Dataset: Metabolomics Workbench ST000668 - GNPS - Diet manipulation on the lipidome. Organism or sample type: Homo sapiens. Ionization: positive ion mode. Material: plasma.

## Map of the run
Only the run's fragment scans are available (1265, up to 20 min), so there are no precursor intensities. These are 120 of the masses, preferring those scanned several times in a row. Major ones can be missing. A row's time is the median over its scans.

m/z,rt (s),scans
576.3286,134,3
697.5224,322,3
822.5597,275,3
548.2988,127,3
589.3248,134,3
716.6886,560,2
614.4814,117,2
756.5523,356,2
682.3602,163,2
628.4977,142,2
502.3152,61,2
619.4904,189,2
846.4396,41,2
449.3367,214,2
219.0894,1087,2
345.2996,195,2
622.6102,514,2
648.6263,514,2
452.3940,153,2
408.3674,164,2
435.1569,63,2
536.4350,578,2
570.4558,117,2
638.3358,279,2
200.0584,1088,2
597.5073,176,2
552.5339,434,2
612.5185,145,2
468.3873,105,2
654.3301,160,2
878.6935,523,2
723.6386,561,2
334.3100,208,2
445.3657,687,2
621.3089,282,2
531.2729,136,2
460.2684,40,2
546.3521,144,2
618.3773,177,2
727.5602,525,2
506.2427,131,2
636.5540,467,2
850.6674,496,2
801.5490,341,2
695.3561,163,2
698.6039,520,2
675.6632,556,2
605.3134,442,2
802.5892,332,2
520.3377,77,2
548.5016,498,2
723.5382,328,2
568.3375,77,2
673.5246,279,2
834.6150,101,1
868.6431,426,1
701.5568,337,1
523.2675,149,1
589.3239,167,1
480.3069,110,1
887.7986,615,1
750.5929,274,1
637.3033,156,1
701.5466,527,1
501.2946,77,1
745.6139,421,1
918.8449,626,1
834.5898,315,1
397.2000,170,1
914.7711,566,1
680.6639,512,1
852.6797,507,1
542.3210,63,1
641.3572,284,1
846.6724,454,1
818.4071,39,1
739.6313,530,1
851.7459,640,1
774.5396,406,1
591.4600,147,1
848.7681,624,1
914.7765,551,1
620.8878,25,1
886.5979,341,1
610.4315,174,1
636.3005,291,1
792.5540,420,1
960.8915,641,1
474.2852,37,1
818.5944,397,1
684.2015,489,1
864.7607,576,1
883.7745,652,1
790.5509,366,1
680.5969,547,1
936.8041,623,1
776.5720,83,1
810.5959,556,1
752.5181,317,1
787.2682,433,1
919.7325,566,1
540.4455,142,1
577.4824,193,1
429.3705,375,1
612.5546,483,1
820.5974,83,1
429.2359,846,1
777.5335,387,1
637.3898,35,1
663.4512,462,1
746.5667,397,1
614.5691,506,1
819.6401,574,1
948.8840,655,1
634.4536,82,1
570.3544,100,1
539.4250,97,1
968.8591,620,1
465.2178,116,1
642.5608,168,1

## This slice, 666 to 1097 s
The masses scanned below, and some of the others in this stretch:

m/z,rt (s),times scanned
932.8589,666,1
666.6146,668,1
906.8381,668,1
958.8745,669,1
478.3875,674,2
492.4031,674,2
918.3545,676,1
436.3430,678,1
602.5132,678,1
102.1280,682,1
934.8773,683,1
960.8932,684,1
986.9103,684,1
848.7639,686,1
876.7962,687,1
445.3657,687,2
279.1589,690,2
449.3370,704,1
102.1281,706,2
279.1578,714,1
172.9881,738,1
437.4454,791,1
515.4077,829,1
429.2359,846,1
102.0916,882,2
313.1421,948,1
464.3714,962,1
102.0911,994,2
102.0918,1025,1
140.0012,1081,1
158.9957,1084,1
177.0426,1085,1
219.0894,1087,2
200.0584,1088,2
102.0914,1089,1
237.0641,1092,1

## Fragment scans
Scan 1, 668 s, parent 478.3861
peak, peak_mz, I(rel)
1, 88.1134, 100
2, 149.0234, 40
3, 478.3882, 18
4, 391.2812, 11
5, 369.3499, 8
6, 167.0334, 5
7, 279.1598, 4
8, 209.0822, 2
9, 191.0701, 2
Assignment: Best ion formula, uncertain: C29H52NO4+.

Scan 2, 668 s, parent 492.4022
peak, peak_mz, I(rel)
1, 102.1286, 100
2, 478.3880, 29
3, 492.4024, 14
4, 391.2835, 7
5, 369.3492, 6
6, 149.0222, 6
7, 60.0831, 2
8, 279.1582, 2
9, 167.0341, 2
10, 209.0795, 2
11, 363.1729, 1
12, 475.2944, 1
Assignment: Best ion formula, uncertain: C30H54NO4+.

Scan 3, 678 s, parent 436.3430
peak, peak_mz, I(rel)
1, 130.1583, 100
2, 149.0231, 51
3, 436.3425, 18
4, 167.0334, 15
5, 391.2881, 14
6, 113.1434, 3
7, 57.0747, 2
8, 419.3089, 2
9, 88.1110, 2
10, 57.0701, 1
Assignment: Best ion formula, uncertain: C26H46NO4+. A better scan would help confirm this.
Assigned peaks: 436.3425 C26H46NO4+ precursor; 167.0334 C8H7O4+; 149.0231 C8H5O3+

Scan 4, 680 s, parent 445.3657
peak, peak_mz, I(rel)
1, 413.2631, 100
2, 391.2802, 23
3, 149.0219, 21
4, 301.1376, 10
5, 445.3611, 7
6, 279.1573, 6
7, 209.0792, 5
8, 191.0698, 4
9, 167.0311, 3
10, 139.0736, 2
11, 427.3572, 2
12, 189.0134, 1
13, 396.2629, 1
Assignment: Best ion formula, uncertain: C29H49O3+. Possibly formed in the source. Some main peaks are unassigned, so the spectrum may be mixed.

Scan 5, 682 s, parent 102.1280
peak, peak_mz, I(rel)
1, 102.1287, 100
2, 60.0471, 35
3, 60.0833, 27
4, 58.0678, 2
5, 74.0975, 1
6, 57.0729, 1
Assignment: Best ion formula, uncertain: C6H16N+.

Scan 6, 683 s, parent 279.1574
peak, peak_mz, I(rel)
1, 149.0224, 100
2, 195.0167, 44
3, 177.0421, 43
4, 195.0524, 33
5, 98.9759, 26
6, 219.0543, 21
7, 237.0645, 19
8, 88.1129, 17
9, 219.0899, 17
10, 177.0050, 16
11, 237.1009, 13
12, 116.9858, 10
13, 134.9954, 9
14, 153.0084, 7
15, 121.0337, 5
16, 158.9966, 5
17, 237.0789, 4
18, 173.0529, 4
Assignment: Likely formula C16H22O4 ([M+H]+, ion C16H23O4+). Some main peaks are unassigned, so the spectrum may be mixed.

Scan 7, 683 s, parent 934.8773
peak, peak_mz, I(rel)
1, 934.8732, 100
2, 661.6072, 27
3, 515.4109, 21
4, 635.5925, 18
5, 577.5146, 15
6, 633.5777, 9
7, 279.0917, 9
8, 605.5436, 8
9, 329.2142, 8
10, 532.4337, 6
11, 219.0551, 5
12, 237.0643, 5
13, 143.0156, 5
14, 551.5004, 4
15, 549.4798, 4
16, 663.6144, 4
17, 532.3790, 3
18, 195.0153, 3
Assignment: The ion is C59H116NO6+.

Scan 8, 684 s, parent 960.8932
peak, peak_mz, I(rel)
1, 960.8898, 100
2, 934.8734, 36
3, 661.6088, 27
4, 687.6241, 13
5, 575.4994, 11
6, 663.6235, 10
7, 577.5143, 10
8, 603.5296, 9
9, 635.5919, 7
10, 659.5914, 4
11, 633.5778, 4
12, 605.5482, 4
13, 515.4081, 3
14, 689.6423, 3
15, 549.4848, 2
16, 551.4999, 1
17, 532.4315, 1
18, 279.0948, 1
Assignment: The ion is C61H118NO6+. Class: Glycerolipids.
Assigned peaks: 960.8898 C61H118NO6+ precursor; 934.8734 C59H116NO6+; 689.6423 C45H85O4+; 687.6241 C45H83O4+; 663.6235 C43H83O4+; 661.6088 C43H81O4+; 633.5778 C41H77O4+; 605.5482 C39H73O4+; 575.4994 C37H67O4+; 549.4848 C35H65O4+; 515.4081 C33H55O4+

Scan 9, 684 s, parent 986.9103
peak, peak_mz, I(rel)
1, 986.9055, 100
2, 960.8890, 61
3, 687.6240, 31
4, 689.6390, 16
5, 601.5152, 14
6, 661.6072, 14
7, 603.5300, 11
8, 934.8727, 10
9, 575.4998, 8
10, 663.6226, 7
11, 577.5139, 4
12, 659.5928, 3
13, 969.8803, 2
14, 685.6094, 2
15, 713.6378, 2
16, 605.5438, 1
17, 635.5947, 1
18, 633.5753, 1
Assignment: The ion is C63H120NO6+.
Assigned peaks: 986.9055 C63H120NO6+ precursor; 960.8890 C61H118NO6+; 934.8727 C59H116NO6+; 689.6390 C45H85O4+; 687.6240 C45H83O4+; 659.5928 C43H79O4+; 601.5152 C39H69O4+; 575.4998 C37H67O4+

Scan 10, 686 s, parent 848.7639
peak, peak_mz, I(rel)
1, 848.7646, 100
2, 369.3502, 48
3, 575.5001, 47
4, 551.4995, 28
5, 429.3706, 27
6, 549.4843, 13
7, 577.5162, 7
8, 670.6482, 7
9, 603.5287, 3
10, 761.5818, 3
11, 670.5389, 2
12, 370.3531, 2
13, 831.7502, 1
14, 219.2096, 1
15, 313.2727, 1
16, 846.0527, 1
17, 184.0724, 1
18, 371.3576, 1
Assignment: triacylglycerol; TG 50:2; C53H98O6; [M+NH4]+.
Assigned peaks: 848.7646 C53H102NO6+ precursor; 670.6482 C45H84NO2+; 577.5162 C37H69O4+; 575.5001 C37H67O4+; 551.4995 C35H67O4+; 549.4843 C35H65O4+; 429.3706 C29H49O2+; 369.3502 C27H45+

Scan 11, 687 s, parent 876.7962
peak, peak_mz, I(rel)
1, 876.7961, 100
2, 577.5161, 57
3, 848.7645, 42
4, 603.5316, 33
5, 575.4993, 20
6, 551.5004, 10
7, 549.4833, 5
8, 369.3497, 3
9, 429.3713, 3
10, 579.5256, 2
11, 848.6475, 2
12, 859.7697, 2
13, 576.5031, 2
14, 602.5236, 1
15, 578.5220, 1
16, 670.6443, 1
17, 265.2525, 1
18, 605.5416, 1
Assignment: The ion is C55H106NO6+. Class: Glycerolipids.
Assigned peaks: 876.7961 C55H106NO6+ precursor; 848.7645 C53H102NO6+; 603.5316 C39H71O4+; 577.5161 C37H69O4+; 575.4993 C37H67O4+; 551.5004 C35H67O4+; 429.3713 C29H49O2+; 369.3497 C27H45+

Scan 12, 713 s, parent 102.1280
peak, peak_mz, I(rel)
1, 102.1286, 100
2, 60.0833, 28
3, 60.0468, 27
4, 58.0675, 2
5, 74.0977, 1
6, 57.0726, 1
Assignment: Best ion formula, uncertain: C6H16N+.

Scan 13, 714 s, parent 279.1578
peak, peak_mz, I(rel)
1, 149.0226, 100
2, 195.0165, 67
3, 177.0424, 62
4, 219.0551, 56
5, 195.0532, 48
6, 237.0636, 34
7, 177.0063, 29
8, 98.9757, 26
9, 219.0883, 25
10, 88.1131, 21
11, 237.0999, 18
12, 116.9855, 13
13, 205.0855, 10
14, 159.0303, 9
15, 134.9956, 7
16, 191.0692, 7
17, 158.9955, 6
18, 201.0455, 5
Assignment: Likely formula C16H22O4 ([M+H]+, ion C16H23O4+). Some main peaks are unassigned, so the spectrum may be mixed.

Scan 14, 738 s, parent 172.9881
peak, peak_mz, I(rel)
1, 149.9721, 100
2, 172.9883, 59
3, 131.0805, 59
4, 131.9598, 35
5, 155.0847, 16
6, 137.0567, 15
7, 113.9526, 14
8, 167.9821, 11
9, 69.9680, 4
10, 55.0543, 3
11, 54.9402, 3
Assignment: Reads as inorganic or metal-containing ion.

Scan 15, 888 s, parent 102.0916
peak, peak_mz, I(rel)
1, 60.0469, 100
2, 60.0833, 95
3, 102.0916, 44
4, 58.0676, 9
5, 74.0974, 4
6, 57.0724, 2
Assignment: Best ion formula, uncertain: C5H12NO+.

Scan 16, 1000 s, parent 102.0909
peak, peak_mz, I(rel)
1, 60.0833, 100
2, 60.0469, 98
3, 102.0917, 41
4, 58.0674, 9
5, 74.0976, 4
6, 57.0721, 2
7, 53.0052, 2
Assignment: Best ion formula, uncertain: C5H12NO+.

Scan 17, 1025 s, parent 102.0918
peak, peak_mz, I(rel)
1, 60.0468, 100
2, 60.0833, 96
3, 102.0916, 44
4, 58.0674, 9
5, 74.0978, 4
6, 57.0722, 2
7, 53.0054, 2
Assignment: Best ion formula, uncertain: C5H12NO+.

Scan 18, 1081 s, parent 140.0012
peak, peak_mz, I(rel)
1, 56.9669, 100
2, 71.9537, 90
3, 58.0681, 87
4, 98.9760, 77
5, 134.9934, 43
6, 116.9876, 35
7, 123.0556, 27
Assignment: Reads as inorganic or metal-containing ion.

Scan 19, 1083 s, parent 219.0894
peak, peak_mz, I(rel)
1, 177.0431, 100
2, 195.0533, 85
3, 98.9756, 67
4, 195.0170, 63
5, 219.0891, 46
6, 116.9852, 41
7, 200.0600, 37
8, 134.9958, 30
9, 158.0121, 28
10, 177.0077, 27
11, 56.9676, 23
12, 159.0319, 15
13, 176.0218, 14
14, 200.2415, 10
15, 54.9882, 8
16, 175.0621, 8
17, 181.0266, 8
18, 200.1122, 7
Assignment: Reads as metal adduct ion.

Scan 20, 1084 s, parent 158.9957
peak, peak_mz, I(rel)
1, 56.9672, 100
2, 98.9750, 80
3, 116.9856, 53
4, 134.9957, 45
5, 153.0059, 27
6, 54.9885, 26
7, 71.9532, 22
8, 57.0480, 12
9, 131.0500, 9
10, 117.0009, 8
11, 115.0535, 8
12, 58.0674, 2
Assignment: Reads as inorganic or metal-containing ion.

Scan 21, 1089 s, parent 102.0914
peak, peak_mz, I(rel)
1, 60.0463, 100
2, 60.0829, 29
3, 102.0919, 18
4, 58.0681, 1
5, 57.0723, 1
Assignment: Best ion formula, uncertain: C5H12NO+. Some main peaks are unassigned, so the spectrum may be mixed.

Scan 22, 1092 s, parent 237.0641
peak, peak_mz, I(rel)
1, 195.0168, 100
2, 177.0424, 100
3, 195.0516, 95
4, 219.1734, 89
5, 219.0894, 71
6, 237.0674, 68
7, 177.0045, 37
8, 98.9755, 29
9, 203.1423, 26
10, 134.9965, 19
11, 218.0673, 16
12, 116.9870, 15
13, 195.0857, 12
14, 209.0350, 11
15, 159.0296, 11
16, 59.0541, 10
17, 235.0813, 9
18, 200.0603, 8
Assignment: Reads as metal adduct ion.

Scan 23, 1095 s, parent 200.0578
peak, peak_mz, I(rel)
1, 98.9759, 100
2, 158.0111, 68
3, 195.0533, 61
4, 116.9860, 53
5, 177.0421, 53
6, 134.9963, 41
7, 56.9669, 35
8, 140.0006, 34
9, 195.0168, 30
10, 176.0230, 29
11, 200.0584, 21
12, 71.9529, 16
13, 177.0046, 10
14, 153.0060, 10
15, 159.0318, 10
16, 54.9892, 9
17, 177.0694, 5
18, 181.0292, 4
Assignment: Likely calcium adduct ion: CaC7H14NO3+.

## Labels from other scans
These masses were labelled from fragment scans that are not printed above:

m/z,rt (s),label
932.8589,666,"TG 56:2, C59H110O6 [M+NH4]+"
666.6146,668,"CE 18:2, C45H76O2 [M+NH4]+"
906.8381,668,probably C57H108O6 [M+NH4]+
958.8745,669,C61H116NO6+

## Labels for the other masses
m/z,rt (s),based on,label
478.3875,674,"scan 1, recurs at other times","tentatively C29H52NO4+ (perhaps background, or a peak's tail)"
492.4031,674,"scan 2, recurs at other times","tentatively C30H54NO4+ (perhaps background, or a peak's tail)"
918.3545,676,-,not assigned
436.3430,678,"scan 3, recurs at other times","tentatively C26H46NO4+ (perhaps background, or a peak's tail)"
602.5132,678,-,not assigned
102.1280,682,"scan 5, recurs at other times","tentatively C6H16N+ (perhaps background, or a peak's tail)"
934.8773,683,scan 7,probably C59H116NO6+
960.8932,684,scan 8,C61H118NO6+
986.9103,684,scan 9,C63H120NO6+
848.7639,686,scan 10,"TG 50:2, C53H98O6 [M+NH4]+"
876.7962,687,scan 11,C55H106NO6+
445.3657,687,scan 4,tentatively C29H49O3+ (the spectrum may be mixed)
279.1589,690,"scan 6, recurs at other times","probably C16H22O4 [M+H]+ (the spectrum may be mixed) (perhaps background, or a peak's tail)"
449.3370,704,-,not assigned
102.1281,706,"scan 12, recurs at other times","tentatively C6H16N+ (perhaps background, or a peak's tail)"
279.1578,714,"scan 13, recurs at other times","probably C16H22O4 [M+H]+ (the spectrum may be mixed) (perhaps background, or a peak's tail)"
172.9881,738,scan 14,probably an inorganic or metal-containing ion
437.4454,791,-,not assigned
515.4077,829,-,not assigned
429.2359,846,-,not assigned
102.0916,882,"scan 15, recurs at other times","tentatively C5H12NO+ (perhaps background, or a peak's tail)"
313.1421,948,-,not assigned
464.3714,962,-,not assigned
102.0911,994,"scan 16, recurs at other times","tentatively C5H12NO+ (perhaps background, or a peak's tail)"
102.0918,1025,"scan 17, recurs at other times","tentatively C5H12NO+ (perhaps background, or a peak's tail)"
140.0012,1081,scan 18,probably an inorganic or metal-containing ion
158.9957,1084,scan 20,probably an inorganic or metal-containing ion
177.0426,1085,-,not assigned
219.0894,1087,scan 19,probably a metal adduct ion
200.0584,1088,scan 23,probably a calcium adduct ion
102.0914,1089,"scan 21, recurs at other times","tentatively C5H12NO+ (the spectrum may be mixed) (perhaps background, or a peak's tail)"
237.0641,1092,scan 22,probably a metal adduct ion